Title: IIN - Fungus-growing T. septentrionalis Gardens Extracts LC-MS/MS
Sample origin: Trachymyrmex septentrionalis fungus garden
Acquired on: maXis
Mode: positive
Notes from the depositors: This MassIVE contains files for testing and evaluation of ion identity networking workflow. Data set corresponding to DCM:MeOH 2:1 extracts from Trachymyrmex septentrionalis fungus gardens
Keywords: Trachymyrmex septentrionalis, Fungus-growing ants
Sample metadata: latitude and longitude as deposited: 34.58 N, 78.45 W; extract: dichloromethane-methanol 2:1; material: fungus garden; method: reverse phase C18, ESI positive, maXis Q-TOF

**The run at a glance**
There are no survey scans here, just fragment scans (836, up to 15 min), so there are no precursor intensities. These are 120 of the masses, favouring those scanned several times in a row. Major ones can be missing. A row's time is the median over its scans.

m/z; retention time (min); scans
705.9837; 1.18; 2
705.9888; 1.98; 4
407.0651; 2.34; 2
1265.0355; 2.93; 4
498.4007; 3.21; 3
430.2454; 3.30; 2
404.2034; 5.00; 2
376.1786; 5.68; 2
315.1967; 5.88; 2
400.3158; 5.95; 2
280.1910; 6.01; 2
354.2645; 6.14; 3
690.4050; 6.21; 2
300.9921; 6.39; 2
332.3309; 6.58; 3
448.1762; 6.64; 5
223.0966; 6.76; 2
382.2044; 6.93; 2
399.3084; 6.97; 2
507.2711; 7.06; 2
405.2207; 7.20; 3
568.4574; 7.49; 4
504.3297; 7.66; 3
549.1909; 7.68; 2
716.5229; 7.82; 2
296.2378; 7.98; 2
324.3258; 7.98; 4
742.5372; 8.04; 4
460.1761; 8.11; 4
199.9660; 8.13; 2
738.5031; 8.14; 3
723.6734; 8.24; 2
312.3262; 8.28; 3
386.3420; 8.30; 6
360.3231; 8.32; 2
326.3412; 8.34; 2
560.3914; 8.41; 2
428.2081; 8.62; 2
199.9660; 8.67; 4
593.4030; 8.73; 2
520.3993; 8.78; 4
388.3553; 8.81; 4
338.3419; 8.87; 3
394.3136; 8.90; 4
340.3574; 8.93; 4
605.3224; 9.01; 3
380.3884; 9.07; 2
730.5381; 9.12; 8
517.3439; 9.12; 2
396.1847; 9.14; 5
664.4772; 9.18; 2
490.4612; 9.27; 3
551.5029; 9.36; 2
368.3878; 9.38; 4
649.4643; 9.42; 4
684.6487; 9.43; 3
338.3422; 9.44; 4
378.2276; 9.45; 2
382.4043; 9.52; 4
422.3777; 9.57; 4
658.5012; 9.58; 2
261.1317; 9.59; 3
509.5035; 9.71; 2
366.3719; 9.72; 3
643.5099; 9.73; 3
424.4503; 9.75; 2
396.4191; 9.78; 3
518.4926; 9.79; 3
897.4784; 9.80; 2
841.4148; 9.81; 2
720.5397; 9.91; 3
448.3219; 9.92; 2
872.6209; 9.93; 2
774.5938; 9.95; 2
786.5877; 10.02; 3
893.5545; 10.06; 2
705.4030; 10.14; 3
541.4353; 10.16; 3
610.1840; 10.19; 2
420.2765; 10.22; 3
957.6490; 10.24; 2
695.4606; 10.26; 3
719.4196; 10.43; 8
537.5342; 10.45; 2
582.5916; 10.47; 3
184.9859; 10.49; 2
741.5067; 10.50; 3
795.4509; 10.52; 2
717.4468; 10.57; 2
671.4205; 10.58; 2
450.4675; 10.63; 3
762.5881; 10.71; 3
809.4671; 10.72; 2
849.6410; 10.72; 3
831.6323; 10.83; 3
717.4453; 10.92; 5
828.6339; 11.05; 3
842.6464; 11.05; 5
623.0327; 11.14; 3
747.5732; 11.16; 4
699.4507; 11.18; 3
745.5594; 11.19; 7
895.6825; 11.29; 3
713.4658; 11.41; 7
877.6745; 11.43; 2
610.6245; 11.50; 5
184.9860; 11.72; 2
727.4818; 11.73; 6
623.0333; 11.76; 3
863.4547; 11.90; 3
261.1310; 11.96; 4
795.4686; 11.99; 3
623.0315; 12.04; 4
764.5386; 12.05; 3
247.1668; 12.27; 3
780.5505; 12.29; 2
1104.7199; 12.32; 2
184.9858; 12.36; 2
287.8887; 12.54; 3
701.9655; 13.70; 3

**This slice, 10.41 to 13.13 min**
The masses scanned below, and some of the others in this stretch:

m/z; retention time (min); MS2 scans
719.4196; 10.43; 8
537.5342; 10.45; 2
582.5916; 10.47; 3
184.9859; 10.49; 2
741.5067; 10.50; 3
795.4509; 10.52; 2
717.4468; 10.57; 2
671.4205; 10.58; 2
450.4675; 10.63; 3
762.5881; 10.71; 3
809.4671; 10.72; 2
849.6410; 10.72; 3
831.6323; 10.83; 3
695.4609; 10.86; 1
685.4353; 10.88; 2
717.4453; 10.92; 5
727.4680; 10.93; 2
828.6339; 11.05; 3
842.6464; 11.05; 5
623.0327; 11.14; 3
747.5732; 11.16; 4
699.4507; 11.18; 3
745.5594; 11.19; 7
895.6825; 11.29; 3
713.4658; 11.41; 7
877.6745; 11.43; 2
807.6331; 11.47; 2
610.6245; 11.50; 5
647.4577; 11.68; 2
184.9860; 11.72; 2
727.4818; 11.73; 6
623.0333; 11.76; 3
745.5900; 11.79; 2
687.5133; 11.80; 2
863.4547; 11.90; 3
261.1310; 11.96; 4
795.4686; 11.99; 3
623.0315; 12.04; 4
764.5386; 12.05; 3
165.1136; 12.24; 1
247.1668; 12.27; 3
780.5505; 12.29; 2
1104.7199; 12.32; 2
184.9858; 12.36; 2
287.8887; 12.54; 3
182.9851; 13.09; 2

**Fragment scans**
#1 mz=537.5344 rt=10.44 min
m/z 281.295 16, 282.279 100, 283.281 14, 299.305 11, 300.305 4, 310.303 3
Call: Tentatively N-[2-(hexadecanoylamino)ethyl]hexadecanamide, CCCCCCCCCCCCCCCC(=O)NCCNC(=O)CCCCCCCCCCCCCCC or a related isomer (C34H68N2O2, [M+H]+). Class: Fatty Acyls.
Peaks: 299.305: C18H39N2O+; 282.279: C18H36NO+; 281.295: C18H37N2+

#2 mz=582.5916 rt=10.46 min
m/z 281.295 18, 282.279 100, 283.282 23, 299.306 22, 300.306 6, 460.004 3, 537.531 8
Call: Best ion formula, uncertain: C36H76N3O2+.
Peaks: 537.531: C34H69N2O2+ (loss of C2H7N); 299.306: C18H39N2O+; 282.279: C18H36NO+; 281.295: C18H37N2+
Structure candidates for C36H72N2O2 [M+NH4]+, most likely first: N-[2-(hexadecanoylamino)ethyl]octadecanamide, CCCCCCCCCCCCCCCCCC(=O)NCCNC(=O)CCCCCCCCCCCCCCC 48%; none of these 52%

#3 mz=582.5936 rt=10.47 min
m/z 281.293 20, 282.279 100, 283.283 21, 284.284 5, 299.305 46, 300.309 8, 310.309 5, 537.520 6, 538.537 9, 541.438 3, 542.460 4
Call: Tentatively N-[2-(hexadecanoylamino)ethyl]octadecanamide, CCCCCCCCCCCCCCCCCC(=O)NCCNC(=O)CCCCCCCCCCCCCCC or a related isomer (C36H72N2O2, [M+NH4]+).
Peaks: 310.309: C20H40NO+; 299.305: C18H39N2O+; 282.279: C18H36NO+; 281.293: C18H37N2+

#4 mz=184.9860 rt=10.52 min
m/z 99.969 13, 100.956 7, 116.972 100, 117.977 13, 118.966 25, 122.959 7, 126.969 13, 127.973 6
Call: Likely inorganic or metal-containing ion.

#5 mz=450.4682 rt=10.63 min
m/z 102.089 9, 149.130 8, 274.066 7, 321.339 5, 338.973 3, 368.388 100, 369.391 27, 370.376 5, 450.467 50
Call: Best ion formula, uncertain: C30H60NO+. This scan alone may not settle the call.
Peaks: 450.467: C30H60NO+ precursor; 368.388: C24H50NO+ (loss of C6H10)

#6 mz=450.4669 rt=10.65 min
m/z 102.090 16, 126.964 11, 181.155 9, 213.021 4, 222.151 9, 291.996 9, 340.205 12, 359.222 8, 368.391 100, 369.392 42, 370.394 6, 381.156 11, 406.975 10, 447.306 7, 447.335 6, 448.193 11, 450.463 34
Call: Best ion formula, uncertain: C30H60NO+.
Peaks: 450.463: C30H60NO+ precursor; 368.391: C24H50NO+ (loss of C6H10); 102.090: C5H12NO+

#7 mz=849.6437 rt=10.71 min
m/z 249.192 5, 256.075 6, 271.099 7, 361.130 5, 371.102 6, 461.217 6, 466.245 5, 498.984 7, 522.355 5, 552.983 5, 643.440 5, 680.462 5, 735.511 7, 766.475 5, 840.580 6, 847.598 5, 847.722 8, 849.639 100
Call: Best ion formula, uncertain: C48H90NaO10+. This ion alone may not settle the call.

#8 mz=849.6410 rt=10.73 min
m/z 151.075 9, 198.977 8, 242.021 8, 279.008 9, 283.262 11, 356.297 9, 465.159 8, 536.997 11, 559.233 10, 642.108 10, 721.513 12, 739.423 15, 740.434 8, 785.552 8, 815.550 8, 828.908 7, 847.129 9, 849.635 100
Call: Best ion formula, uncertain: C48H90NaO10+. This ion alone may not settle the call.

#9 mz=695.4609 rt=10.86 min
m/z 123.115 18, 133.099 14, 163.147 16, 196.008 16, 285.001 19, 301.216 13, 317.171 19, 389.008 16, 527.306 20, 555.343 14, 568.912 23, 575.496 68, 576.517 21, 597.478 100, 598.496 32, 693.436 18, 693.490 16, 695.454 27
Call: Best ion formula, uncertain: C37H69NaO8P+.

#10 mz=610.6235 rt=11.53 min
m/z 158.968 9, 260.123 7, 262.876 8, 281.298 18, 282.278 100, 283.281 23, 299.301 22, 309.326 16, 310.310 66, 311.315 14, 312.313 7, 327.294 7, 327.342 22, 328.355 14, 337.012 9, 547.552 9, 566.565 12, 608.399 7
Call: Tentative formulas, best first: C38H80N3O2+, score 0.20. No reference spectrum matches.

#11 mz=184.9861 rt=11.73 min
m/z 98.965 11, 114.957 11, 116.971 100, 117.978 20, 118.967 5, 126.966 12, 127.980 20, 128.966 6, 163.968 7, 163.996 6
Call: Likely inorganic or metal-containing ion.

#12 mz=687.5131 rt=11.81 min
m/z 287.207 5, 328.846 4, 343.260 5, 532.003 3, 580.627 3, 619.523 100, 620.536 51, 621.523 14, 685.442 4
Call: Likely inorganic or metal-containing ion.

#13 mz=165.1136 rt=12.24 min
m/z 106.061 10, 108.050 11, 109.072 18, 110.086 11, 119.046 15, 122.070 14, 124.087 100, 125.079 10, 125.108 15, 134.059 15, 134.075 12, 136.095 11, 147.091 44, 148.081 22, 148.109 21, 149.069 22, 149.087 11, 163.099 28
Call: Best ion formula, uncertain: C8H13N4+. Much of the strong signal is not assigned to this ion.

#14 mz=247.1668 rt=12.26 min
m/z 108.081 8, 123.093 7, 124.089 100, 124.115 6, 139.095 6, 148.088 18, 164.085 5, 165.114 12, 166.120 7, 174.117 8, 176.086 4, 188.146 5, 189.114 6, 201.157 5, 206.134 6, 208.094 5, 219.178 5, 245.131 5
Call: Ion formula C12H19N6+; adduct and structure open. This scan alone may not settle the call. Much of the strong signal is not assigned to this ion.

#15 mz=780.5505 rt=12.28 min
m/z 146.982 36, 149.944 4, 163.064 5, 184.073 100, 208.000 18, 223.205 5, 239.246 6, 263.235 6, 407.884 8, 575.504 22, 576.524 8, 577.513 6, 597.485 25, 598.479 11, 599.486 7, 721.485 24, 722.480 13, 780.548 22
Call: Best ion formula, uncertain: C42H80NNaO8P+. Class: Glycerophospholipids.
Peaks: 780.548: C42H80NNaO8P+ precursor; 146.982: C2H5NaO4P+

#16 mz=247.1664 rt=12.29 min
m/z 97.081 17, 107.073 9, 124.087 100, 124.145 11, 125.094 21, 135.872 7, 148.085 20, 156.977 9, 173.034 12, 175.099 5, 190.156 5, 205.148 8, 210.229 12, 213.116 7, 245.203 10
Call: Ion formula C12H19N6+; adduct and structure open. This scan alone may not settle the call.
Peaks: 124.087: C6H10N3+

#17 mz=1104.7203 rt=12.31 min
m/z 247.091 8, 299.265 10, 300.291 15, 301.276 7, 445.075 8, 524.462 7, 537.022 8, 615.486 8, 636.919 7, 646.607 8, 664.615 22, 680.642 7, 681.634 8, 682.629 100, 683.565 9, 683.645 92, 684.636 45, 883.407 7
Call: Tentatively MIPC-D (C24), CCCCCCCCCCCCCCCCCCCCCC(O)C(O)C(=O)NC(COP(=O)(O)OC1C(O)C(O)C(O)C(O)C1OC1OC(CO)C(O)C(O)C1O)C(O)C(O)CCCCCCCCCCCCCC or a related isomer (C54H106NO19P, [M+H]+). This scan alone may not settle the call.
Peaks: 684.636: C42H87NO3P+; 683.645: C43H88O3P+; 615.486: C35H67O8+; 300.291: C18H38NO2+
Structure candidates for C54H106NO19P [M+H]+, most likely first: MIPC-D (C24), CCCCCCCCCCCCCCCCCCCCCC(O)C(O)C(=O)NC(COP(=O)(O)OC1C(O)C(O)C(O)C(O)C1OC1OC(CO)C(O)C(O)C1O)C(O)C(O)CCCCCCCCCCCCCC 17%; none of these 83%

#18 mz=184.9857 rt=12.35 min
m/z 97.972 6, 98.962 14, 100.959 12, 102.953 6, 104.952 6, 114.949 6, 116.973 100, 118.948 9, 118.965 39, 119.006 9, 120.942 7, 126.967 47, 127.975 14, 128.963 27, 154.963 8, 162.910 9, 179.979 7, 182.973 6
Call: Likely inorganic or metal-containing ion.

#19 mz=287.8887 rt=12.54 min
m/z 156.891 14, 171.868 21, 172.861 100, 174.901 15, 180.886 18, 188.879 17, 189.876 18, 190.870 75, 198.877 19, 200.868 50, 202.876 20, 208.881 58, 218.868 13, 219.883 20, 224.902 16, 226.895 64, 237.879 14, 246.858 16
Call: Likely inorganic or metal-containing ion.

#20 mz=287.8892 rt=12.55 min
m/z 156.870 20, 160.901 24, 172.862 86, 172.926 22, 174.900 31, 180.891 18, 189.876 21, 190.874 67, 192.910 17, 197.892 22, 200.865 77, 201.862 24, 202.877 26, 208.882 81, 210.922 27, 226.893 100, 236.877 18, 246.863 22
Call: Best ion formula, uncertain: C4H5Cl2KNO5S+. This scan alone may not settle the call.

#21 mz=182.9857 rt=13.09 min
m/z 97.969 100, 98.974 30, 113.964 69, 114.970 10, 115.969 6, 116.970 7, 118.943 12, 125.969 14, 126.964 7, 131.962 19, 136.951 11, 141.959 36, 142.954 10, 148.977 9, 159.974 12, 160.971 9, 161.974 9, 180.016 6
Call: Likely inorganic or metal-containing ion.

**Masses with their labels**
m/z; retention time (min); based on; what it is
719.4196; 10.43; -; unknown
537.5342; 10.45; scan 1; tentatively N-[2-(hexadecanoylamino)ethyl]hexadecanamide or an isomer, C34H68N2O2 [M+H]+, usually a lab contaminant
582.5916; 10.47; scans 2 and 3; tentatively N-[2-(hexadecanoylamino)ethyl]octadecanamide or an isomer, C36H72N2O2 [M+NH4]+, usually a lab contaminant
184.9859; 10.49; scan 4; probably an inorganic or metal-containing ion
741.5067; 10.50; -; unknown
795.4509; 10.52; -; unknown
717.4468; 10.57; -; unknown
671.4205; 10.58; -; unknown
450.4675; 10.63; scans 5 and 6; tentatively C30H60NO+
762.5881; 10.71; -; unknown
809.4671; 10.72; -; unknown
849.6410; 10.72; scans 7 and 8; tentatively C48H90NaO10+
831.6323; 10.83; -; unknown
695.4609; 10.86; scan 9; tentatively C37H69NaO8P+
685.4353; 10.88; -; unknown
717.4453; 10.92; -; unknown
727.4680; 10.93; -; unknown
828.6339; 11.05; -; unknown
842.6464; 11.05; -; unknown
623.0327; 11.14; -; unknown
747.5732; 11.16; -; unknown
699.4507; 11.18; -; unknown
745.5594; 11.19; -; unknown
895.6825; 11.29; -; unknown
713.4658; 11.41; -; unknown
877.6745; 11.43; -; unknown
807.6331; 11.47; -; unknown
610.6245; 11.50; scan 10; unknown
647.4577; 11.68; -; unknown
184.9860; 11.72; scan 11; probably an inorganic or metal-containing ion
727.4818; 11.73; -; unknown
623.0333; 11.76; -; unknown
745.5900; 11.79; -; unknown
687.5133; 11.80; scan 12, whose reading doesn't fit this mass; unknown
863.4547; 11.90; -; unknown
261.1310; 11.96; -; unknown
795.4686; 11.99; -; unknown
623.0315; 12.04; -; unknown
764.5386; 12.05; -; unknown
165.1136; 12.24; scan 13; tentatively C8H13N4+ (the spectrum may be mixed)
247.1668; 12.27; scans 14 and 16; probably C12H19N6+ (the spectrum may be mixed)
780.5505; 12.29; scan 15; tentatively C42H80NNaO8P+
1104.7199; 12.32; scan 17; tentatively MIPC-D (C24) or an isomer, C54H106NO19P [M+H]+
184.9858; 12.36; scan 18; probably an inorganic or metal-containing ion
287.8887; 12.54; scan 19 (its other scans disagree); probably an inorganic or metal-containing ion
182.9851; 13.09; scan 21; probably an inorganic or metal-containing ion